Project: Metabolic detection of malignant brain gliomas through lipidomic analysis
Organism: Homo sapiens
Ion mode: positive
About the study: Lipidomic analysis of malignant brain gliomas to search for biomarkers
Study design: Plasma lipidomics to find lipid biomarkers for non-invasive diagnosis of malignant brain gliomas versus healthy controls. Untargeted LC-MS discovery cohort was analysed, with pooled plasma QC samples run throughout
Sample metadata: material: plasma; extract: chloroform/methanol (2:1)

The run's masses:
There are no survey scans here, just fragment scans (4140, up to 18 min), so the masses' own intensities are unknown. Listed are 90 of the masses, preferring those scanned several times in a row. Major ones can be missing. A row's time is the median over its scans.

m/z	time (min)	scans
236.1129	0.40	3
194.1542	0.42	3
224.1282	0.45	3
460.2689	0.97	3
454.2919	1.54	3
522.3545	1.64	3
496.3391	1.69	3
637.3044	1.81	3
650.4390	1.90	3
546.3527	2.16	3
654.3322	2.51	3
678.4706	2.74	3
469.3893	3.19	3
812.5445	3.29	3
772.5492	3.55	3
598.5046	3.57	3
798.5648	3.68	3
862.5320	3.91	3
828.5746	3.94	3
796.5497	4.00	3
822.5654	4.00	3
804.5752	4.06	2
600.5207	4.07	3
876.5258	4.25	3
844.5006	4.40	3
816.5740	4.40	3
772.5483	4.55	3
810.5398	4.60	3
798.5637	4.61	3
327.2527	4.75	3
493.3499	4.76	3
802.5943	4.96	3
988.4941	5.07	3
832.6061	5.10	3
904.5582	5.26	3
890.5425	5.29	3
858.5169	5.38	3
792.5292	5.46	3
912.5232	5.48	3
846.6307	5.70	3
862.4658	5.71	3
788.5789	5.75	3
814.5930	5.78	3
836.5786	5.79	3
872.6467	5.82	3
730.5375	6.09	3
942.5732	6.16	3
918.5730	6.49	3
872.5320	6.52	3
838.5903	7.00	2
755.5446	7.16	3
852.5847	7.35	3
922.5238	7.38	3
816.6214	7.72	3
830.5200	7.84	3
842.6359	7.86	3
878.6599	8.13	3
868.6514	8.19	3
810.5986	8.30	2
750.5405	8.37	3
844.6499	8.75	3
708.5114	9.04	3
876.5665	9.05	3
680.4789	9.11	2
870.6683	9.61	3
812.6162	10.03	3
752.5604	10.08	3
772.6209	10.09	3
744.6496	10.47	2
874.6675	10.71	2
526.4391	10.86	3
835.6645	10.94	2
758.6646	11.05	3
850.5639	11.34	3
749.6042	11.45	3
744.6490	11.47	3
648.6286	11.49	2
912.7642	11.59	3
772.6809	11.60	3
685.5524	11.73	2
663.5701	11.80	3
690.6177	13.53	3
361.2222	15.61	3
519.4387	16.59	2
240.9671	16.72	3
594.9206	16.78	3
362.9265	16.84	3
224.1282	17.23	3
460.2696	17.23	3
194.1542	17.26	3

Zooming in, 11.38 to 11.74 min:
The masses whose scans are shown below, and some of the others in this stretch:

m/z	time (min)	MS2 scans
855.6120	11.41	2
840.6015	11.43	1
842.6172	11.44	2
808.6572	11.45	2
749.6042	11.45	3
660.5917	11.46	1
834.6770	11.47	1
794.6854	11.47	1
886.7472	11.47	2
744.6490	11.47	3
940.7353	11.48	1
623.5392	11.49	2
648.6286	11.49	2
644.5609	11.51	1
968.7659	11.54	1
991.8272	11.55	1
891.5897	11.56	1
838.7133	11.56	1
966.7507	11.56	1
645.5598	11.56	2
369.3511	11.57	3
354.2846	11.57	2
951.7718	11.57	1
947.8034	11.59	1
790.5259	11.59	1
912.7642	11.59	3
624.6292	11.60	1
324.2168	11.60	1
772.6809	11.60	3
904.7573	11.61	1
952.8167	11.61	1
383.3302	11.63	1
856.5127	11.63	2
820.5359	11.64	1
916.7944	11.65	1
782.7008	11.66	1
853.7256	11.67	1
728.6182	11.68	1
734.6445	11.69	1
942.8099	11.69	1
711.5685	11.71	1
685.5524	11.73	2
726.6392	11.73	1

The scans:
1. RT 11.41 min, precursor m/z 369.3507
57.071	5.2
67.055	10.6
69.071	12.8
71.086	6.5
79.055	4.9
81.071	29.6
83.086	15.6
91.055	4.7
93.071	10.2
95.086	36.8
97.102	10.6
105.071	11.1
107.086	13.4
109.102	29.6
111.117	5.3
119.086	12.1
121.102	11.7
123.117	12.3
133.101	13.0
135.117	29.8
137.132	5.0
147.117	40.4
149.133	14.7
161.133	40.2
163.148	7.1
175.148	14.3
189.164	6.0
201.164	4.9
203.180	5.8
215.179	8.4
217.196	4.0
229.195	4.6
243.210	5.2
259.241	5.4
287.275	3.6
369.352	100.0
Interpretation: Ion formula C27H45+; adduct and structure open. Likely class: Steroids and steroid derivatives. Possibly formed in the source.
Assigned peaks:
  369.352 precursor
  287.275 C21H35+ loss of C6H10
  243.210 C18H27+
  229.195 C17H25+
  217.196 C16H25+
  215.179 C16H23+
  203.180 C15H23+
  201.164 C15H21+
  189.164 C14H21+
  175.148 C13H19+
  163.148 C12H19+
  161.133 C12H17+
  149.133 C11H17+
  147.117 C11H15+
  137.132 C10H17+
  135.117 C10H15+
  133.101 C10H13+
  123.117 C9H15+
  121.102 C9H13+
  119.086 C9H11+
  111.117 C8H15+
  109.102 C8H13+
  107.086 C8H11+
  105.071 C8H9+
  97.102 C7H13+
  95.086 C7H11+
  93.071 C7H9+
  91.055 C7H7+
  83.086 C6H11+
  81.071 C6H9+
  79.055 C6H7+
  71.086 C5H11+
  69.071 C5H9+
  67.055 C5H7+
  57.071 C4H9+

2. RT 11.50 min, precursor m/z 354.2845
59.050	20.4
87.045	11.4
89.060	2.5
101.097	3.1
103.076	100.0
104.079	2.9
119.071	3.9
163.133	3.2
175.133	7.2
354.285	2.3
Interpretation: Ion C17H40NO6+, likely [M+NH4]+ of C17H36O6; structure open. Likely class: Organooxygen compounds.
Structure candidates for C17H36O6 [M+NH4]+, most likely first:
  0.42 CCCCOCCOCCOCOCCOCCOCCCC
  0.58 none of these
Assigned peaks:
  354.285 precursor
  175.133 C9H19O3+
  103.076 C5H11O2+
  87.045 C4H7O2+
  59.050 C3H7O+

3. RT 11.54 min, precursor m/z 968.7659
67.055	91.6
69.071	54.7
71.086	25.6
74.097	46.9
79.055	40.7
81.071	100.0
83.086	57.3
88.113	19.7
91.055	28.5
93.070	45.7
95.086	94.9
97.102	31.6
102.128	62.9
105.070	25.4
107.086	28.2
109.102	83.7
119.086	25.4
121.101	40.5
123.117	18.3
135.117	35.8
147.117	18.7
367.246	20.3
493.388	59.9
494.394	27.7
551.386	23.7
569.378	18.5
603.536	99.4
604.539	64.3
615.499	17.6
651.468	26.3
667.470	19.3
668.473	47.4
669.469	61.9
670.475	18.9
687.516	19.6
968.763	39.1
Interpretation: Small ions: 147.117 C11H15+, 135.117 C10H15+, 123.117 C9H15+, 121.101 C9H13+, 119.086 C9H11+, 109.102 C8H13+, 107.086 C8H11+, 105.070 C8H9+, 102.128 C6H16N+, 97.102 C7H13+, 95.086 C7H11+, 93.070 C7H9+, 91.055 C7H7+, 88.113 C5H14N+, 83.086 C6H11+, 81.071 C6H9+, 79.055 C6H7+, 74.097 C4H12N+, 71.086 C5H11+, 69.071 C5H9+, 67.055 C5H7+. Possible markers: 91.055 (benzyl or tropylium).

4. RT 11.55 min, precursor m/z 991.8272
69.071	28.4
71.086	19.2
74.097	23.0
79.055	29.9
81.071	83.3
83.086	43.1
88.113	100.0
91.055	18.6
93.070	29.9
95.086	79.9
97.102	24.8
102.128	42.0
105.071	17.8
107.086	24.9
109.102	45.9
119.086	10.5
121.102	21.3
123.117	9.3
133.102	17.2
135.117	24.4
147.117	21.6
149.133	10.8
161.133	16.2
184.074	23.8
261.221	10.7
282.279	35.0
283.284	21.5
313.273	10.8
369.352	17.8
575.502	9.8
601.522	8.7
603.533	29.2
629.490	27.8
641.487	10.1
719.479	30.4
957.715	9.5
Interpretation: Small ions: 161.133 C12H17+, 149.133 C11H17+, 147.117 C11H15+, 135.117 C10H15+, 133.102 C10H13+, 123.117 C9H15+, 121.102 C9H13+, 119.086 C9H11+, 109.102 C8H13+, 107.086 C8H11+, 105.071 C8H9+, 102.128 C6H16N+, 97.102 C7H13+, 95.086 C7H11+, 93.070 C7H9+, 91.055 C7H7+, 88.113 C5H14N+, 83.086 C6H11+, 81.071 C6H9+, 79.055 C6H7+, 74.097 C4H12N+, 71.086 C5H11+, 69.071 C5H9+. Possible markers: 91.055 (benzyl or tropylium).

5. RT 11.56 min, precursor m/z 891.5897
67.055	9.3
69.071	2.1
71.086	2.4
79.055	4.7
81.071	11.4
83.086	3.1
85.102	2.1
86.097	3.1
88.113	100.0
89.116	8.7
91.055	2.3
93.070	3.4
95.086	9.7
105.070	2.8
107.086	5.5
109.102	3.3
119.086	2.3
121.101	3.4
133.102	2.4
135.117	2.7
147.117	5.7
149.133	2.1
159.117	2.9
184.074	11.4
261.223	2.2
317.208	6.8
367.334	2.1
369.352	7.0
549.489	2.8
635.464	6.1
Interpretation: Small ions: 147.117 C11H15+, 107.086 C8H11+, 95.086 C7H11+, 88.113 C5H14N+, 81.071 C6H9+, 67.055 C5H7+.

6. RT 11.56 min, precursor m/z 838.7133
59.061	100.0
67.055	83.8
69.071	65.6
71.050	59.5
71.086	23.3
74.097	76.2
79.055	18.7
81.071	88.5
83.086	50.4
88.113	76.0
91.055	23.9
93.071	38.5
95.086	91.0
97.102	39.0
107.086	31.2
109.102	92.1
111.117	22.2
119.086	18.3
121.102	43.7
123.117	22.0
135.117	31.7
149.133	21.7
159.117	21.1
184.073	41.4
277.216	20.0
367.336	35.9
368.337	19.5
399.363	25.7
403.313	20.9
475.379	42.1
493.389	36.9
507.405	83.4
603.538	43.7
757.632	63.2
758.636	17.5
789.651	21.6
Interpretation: Small ions: 159.117 C12H15+, 149.133 C11H17+, 135.117 C10H15+, 123.117 C9H15+, 121.102 C9H13+, 119.086 C9H11+, 111.117 C8H15+, 109.102 C8H13+, 107.086 C8H11+, 97.102 C7H13+, 95.086 C7H11+, 93.071 C7H9+, 91.055 C7H7+, 88.113 C5H14N+, 83.086 C6H11+, 81.071 C6H9+, 79.055 C6H7+, 74.097 C4H12N+, 71.086 C5H11+, 71.050 C4H7O+, 69.071 C5H9+, 67.055 C5H7+, 59.061 C2H7N2+. Possible markers: 91.055 (benzyl or tropylium).

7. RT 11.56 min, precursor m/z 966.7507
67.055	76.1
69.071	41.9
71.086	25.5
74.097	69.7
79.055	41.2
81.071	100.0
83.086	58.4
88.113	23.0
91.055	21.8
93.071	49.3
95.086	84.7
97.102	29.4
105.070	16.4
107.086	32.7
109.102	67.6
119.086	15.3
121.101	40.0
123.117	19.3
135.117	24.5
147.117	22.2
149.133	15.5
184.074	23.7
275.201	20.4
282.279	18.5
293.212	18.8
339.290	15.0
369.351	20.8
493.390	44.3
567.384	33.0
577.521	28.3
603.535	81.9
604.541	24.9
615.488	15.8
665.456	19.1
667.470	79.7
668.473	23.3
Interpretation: Tentative composition C61H101NNaO6+. This ion alone may not settle the call.
Assigned peaks:
  667.470 C43H64NaO4+
  665.456 C43H62NaO4+
  567.384 C37H52NaO3+
  293.212 C18H29O3+
  282.279 C18H36NO+
  149.133 C11H17+
  147.117 C11H15+
  135.117 C10H15+
  123.117 C9H15+
  121.101 C9H13+
  119.086 C9H11+
  109.102 C8H13+
  107.086 C8H11+
  105.070 C8H9+
  97.102 C7H13+
  95.086 C7H11+
  93.071 C7H9+
  91.055 C7H7+
  88.113 C5H14N+
  83.086 C6H11+
  81.071 C6H9+
  79.055 C6H7+
  74.097 C4H12N+
  71.086 C5H11+
  69.071 C5H9+
  67.055 C5H7+

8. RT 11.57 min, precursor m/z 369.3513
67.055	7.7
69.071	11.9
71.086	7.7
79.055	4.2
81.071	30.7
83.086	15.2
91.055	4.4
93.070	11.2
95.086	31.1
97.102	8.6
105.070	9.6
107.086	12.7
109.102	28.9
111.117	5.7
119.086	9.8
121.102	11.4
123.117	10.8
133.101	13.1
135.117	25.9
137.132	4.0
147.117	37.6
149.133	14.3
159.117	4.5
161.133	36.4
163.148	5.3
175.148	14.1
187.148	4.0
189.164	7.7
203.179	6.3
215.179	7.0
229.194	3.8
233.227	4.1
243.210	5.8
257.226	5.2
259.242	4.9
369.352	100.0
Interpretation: Ion formula C27H45+; adduct and structure open. Possibly formed in the source.
Assigned peaks:
  369.352 precursor
  259.242 C19H31+
  257.226 C19H29+
  243.210 C18H27+
  233.227 C17H29+
  215.179 C16H23+
  203.179 C15H23+
  189.164 C14H21+
  187.148 C14H19+
  175.148 C13H19+
  161.133 C12H17+
  159.117 C12H15+
  149.133 C11H17+
  147.117 C11H15+
  137.132 C10H17+
  135.117 C10H15+
  133.101 C10H13+
  123.117 C9H15+
  121.102 C9H13+
  119.086 C9H11+
  111.117 C8H15+
  109.102 C8H13+
  107.086 C8H11+
  105.070 C8H9+
  97.102 C7H13+
  95.086 C7H11+
  93.070 C7H9+
  91.055 C7H7+
  83.086 C6H11+
  81.071 C6H9+
  79.055 C6H7+
  71.086 C5H11+
  69.071 C5H9+
  67.055 C5H7+

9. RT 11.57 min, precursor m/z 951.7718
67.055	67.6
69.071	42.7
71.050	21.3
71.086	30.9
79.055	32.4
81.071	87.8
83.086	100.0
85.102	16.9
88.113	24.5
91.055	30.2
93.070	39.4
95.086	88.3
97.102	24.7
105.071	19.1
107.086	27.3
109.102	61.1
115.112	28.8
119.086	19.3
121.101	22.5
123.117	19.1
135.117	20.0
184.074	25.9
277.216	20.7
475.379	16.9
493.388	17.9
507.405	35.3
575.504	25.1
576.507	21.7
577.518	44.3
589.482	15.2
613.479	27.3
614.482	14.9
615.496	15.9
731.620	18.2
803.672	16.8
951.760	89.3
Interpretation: Tentative composition C59H103N2O7+. This ion alone may not settle the call.
Assigned peaks:
  731.620 C46H83O6+
  615.496 C34H67N2O7+
  614.482 C38H64NO5+
  613.479 C34H65N2O7+
  475.379 C30H51O4+
  277.216 C18H29O2+
  135.117 C10H15+
  123.117 C9H15+
  121.101 C9H13+
  119.086 C9H11+
  115.112 C7H15O+
  109.102 C8H13+
  107.086 C8H11+
  105.071 C8H9+
  97.102 C7H13+
  95.086 C7H11+
  93.070 C7H9+
  91.055 C7H7+
  88.113 C5H14N+
  85.102 C6H13+
  83.086 C6H11+
  81.071 C6H9+
  79.055 C6H7+
  71.086 C5H11+
  71.050 C4H7O+
  69.071 C5H9+
  67.055 C5H7+

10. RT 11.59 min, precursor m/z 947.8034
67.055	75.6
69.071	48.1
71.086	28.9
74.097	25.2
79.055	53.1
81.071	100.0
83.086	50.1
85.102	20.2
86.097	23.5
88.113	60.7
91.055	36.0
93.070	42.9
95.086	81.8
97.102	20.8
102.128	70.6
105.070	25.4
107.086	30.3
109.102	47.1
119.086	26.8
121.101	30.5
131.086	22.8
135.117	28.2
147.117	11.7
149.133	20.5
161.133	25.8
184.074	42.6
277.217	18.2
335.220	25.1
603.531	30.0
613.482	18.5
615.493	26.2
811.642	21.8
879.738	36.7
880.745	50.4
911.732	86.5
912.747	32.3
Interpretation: Small ions: 161.133 C12H17+, 149.133 C11H17+, 147.117 C11H15+, 135.117 C10H15+, 131.086 C10H11+, 121.101 C9H13+, 119.086 C9H11+, 109.102 C8H13+, 107.086 C8H11+, 105.070 C8H9+, 102.128 C6H16N+, 97.102 C7H13+, 95.086 C7H11+, 93.070 C7H9+, 91.055 C7H7+, 88.113 C5H14N+, 86.097 C5H12N+, 85.102 C6H13+, 83.086 C6H11+, 81.071 C6H9+, 79.055 C6H7+, 74.097 C4H12N+, 71.086 C5H11+, 69.071 C5H9+, 67.055 C5H7+. Possible markers: 91.055 (benzyl or tropylium).

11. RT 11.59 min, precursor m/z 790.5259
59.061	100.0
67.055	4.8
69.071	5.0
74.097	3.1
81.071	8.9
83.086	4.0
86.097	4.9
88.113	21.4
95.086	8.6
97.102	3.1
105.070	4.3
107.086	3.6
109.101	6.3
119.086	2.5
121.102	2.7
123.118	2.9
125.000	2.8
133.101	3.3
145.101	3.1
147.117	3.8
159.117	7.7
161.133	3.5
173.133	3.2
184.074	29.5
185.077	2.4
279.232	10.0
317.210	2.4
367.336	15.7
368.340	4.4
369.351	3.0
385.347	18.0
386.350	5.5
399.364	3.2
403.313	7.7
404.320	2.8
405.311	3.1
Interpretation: Small ions: 159.117 C12H15+, 109.101 C8H13+, 95.086 C7H11+, 88.113 C5H14N+, 81.071 C6H9+, 69.071 C5H9+, 59.061 C2H7N2+.

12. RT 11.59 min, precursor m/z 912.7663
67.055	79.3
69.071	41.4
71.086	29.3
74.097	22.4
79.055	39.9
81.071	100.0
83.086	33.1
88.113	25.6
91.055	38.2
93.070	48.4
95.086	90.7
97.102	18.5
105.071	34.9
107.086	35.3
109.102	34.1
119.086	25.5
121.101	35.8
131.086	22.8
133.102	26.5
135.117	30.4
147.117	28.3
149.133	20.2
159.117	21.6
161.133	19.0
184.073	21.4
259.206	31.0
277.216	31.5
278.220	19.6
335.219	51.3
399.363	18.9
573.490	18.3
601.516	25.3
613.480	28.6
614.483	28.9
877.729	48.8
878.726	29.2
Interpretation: Ion formula C57H102NO7+; adduct and structure open. Likely class: Glycerolipids.
Assigned peaks:
  878.726 C56H96NO6+
  877.729 C57H97O6+ loss of H2O + NH3
  614.483 C38H64NO5+
  573.490 C37H65O4+
  399.363 C28H47O+
  277.216 C18H29O2+
  259.206 C18H27O+
  161.133 C12H17+
  159.117 C12H15+
  149.133 C11H17+
  147.117 C11H15+
  135.117 C10H15+
  133.102 C10H13+
  131.086 C10H11+
  121.101 C9H13+
  119.086 C9H11+
  109.102 C8H13+
  107.086 C8H11+
  105.071 C8H9+
  97.102 C7H13+
  95.086 C7H11+
  93.070 C7H9+
  91.055 C7H7+
  83.086 C6H11+
  81.071 C6H9+
  79.055 C6H7+
  71.086 C5H11+
  69.071 C5H9+
  67.055 C5H7+

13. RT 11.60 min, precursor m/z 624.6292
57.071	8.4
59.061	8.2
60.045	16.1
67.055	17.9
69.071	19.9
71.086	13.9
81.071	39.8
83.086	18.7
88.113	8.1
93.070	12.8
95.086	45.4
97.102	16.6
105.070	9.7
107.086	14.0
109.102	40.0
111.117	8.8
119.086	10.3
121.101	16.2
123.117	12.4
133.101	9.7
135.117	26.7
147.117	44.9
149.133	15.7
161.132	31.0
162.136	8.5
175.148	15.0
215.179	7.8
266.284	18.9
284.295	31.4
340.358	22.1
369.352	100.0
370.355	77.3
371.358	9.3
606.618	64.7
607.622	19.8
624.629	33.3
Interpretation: Ion formula C40H82NO3+; adduct and structure open. Likely class: Sphingolipids. A better scan would help confirm this.
Assigned peaks:
  624.629 precursor
  606.618 C40H80NO2+ loss of H2O
  340.358 C22H46NO+
  284.295 C18H38NO+
  266.284 C18H36N+
  215.179 C16H23+
  175.148 C13H19+
  161.132 C12H17+
  149.133 C11H17+
  147.117 C11H15+
  135.117 C10H15+
  133.101 C10H13+
  123.117 C9H15+
  121.101 C9H13+
  119.086 C9H11+
  111.117 C8H15+
  109.102 C8H13+
  107.086 C8H11+
  105.070 C8H9+
  97.102 C7H13+
  95.086 C7H11+
  93.070 C7H9+
  88.113 C5H14N+
  83.086 C6H11+
  81.071 C6H9+
  71.086 C5H11+
  69.071 C5H9+
  67.055 C5H7+
  60.045 C2H6NO+
  57.071 C4H9+

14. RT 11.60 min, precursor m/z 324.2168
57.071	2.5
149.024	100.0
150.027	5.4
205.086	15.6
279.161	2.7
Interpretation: Tentatively 2-O-(3-methylbutyl) 1-O-pentyl benzene-1,2-dicarboxylate, CCCCCOC(=O)c1ccccc1C(=O)OCCC(C)C or a related isomer (C18H26O4, [M+NH4]+).
Assigned peaks:
  149.024 C8H5O3+

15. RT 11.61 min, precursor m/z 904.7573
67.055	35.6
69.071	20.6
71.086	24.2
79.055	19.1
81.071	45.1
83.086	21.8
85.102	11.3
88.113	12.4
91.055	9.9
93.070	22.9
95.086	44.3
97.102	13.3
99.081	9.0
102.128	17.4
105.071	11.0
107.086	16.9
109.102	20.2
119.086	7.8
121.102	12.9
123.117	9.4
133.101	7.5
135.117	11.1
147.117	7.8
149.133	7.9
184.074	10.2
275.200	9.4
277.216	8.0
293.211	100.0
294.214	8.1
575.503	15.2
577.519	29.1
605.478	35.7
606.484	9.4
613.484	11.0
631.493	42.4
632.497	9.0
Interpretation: Ion C55H102NO8+, likely [M+NH4]+ of C55H98O8; structure open.
Assigned peaks:
  631.493 C39H67O6+
  605.478 C37H65O6+
  577.519 C37H69O4+
  575.503 C37H67O4+
  293.211 C18H29O3+
  277.216 C18H29O2+
  275.200 C18H27O2+
  149.133 C11H17+
  147.117 C11H15+
  135.117 C10H15+
  133.101 C10H13+
  123.117 C9H15+
  121.102 C9H13+
  119.086 C9H11+
  109.102 C8H13+
  107.086 C8H11+
  105.071 C8H9+
  99.081 C6H11O+
  97.102 C7H13+
  95.086 C7H11+
  93.070 C7H9+
  91.055 C7H7+
  85.102 C6H13+
  83.086 C6H11+
  81.071 C6H9+
  79.055 C6H7+
  71.086 C5H11+
  69.071 C5H9+
  67.055 C5H7+

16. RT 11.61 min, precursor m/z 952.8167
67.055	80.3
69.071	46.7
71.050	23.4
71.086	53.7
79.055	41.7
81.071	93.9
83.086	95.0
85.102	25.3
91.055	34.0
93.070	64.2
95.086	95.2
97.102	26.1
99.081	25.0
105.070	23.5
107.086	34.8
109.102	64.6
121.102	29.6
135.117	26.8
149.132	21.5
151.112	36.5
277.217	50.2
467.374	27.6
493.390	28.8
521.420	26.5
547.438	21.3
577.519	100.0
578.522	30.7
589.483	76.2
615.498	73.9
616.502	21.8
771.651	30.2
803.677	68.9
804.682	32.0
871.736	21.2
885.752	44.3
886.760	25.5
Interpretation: Small ions: 149.132 C11H17+, 135.117 C10H15+, 121.102 C9H13+, 109.102 C8H13+, 107.086 C8H11+, 105.070 C8H9+, 99.081 C6H11O+, 97.102 C7H13+, 95.086 C7H11+, 93.070 C7H9+, 91.055 C7H7+, 85.102 C6H13+, 83.086 C6H11+, 81.071 C6H9+, 79.055 C6H7+, 71.086 C5H11+, 71.050 C4H7O+, 69.071 C5H9+, 67.055 C5H7+. Possible markers: 91.055 (benzyl or tropylium).

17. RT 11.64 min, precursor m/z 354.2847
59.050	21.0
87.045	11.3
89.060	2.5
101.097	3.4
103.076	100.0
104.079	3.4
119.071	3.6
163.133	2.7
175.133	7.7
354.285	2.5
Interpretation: Ion C17H40NO6+, likely [M+NH4]+ of C17H36O6; structure open. Likely class: Organooxygen compounds.
Structure candidates for C17H36O6 [M+NH4]+, most likely first:
  0.42 CCCCOCCOCCOCOCCOCCOCCCC
  0.58 none of these
Assigned peaks:
  354.285 precursor
  175.133 C9H19O3+
  103.076 C5H11O2+
  87.045 C4H7O2+
  59.050 C3H7O+

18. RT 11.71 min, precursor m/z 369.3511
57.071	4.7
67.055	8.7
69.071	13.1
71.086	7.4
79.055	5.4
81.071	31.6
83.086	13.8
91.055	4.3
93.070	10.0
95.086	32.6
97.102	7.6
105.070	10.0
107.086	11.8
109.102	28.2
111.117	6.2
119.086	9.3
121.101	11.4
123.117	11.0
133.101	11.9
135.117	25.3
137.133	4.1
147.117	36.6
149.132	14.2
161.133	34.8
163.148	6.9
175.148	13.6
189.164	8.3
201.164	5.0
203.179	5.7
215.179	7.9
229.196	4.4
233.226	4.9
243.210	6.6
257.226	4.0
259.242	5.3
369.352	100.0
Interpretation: Ion formula C27H45+; adduct and structure open. Likely class: Steroids and steroid derivatives. Possibly formed in the source.
Assigned peaks:
  369.352 precursor
  259.242 C19H31+
  243.210 C18H27+
  233.226 C17H29+
  229.196 C17H25+
  215.179 C16H23+
  203.179 C15H23+
  201.164 C15H21+
  189.164 C14H21+
  175.148 C13H19+
  163.148 C12H19+
  161.133 C12H17+
  149.132 C11H17+
  147.117 C11H15+
  137.133 C10H17+
  135.117 C10H15+
  133.101 C10H13+
  123.117 C9H15+
  121.101 C9H13+
  119.086 C9H11+
  111.117 C8H15+
  109.102 C8H13+
  107.086 C8H11+
  105.070 C8H9+
  97.102 C7H13+
  95.086 C7H11+
  93.070 C7H9+
  91.055 C7H7+
  83.086 C6H11+
  81.071 C6H9+
  79.055 C6H7+
  71.086 C5H11+
  69.071 C5H9+
  67.055 C5H7+
  57.071 C4H9+

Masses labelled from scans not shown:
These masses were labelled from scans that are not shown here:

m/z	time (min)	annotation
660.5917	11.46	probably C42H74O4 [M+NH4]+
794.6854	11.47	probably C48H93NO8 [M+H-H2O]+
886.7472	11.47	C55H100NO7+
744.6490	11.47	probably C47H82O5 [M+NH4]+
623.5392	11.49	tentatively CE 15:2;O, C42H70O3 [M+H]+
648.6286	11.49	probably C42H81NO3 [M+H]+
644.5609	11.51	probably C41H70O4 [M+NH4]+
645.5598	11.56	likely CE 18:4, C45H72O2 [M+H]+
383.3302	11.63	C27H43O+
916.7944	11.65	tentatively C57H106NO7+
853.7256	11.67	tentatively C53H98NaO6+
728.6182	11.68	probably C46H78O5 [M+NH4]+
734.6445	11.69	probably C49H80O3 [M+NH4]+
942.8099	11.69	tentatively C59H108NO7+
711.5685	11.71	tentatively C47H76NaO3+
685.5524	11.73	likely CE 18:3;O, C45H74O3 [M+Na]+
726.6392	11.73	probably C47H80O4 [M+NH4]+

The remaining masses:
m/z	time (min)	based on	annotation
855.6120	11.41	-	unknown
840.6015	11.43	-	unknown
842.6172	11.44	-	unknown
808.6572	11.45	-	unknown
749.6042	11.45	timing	probably [M+Na]+ of the molecule that gives 744.6490 (C47H82O5)
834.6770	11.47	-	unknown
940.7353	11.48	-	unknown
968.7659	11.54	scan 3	unknown
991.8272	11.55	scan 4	unknown
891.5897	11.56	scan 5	unknown
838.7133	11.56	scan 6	unknown
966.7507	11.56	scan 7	tentatively C61H101NNaO6+
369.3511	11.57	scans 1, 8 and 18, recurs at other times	C27H45+ (perhaps background, or a peak's tail)
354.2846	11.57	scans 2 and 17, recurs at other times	probably C17H36O6 [M+NH4]+ (perhaps background, or a peak's tail)
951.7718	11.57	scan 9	tentatively C59H103N2O7+
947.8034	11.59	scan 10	unknown
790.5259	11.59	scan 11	unknown
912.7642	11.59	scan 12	C57H102NO7+
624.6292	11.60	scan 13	probably C40H82NO3+
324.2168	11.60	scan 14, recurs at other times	tentatively 2-O-(3-methylbutyl) 1-O-pentyl benzene-1,2-dicarboxylate or an isomer, C18H26O4 [M+NH4]+, usually a lab contaminant (perhaps background, or a peak's tail)
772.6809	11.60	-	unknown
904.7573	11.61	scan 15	probably C55H98O8 [M+NH4]+
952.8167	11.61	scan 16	unknown
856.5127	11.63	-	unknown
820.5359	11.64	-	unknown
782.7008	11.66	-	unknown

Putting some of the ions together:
- At 11.47 min, 2 masses probably come from one molecule, C47H82O5: 744.6490 [M+NH4]+ and 749.6042 [M+Na]+.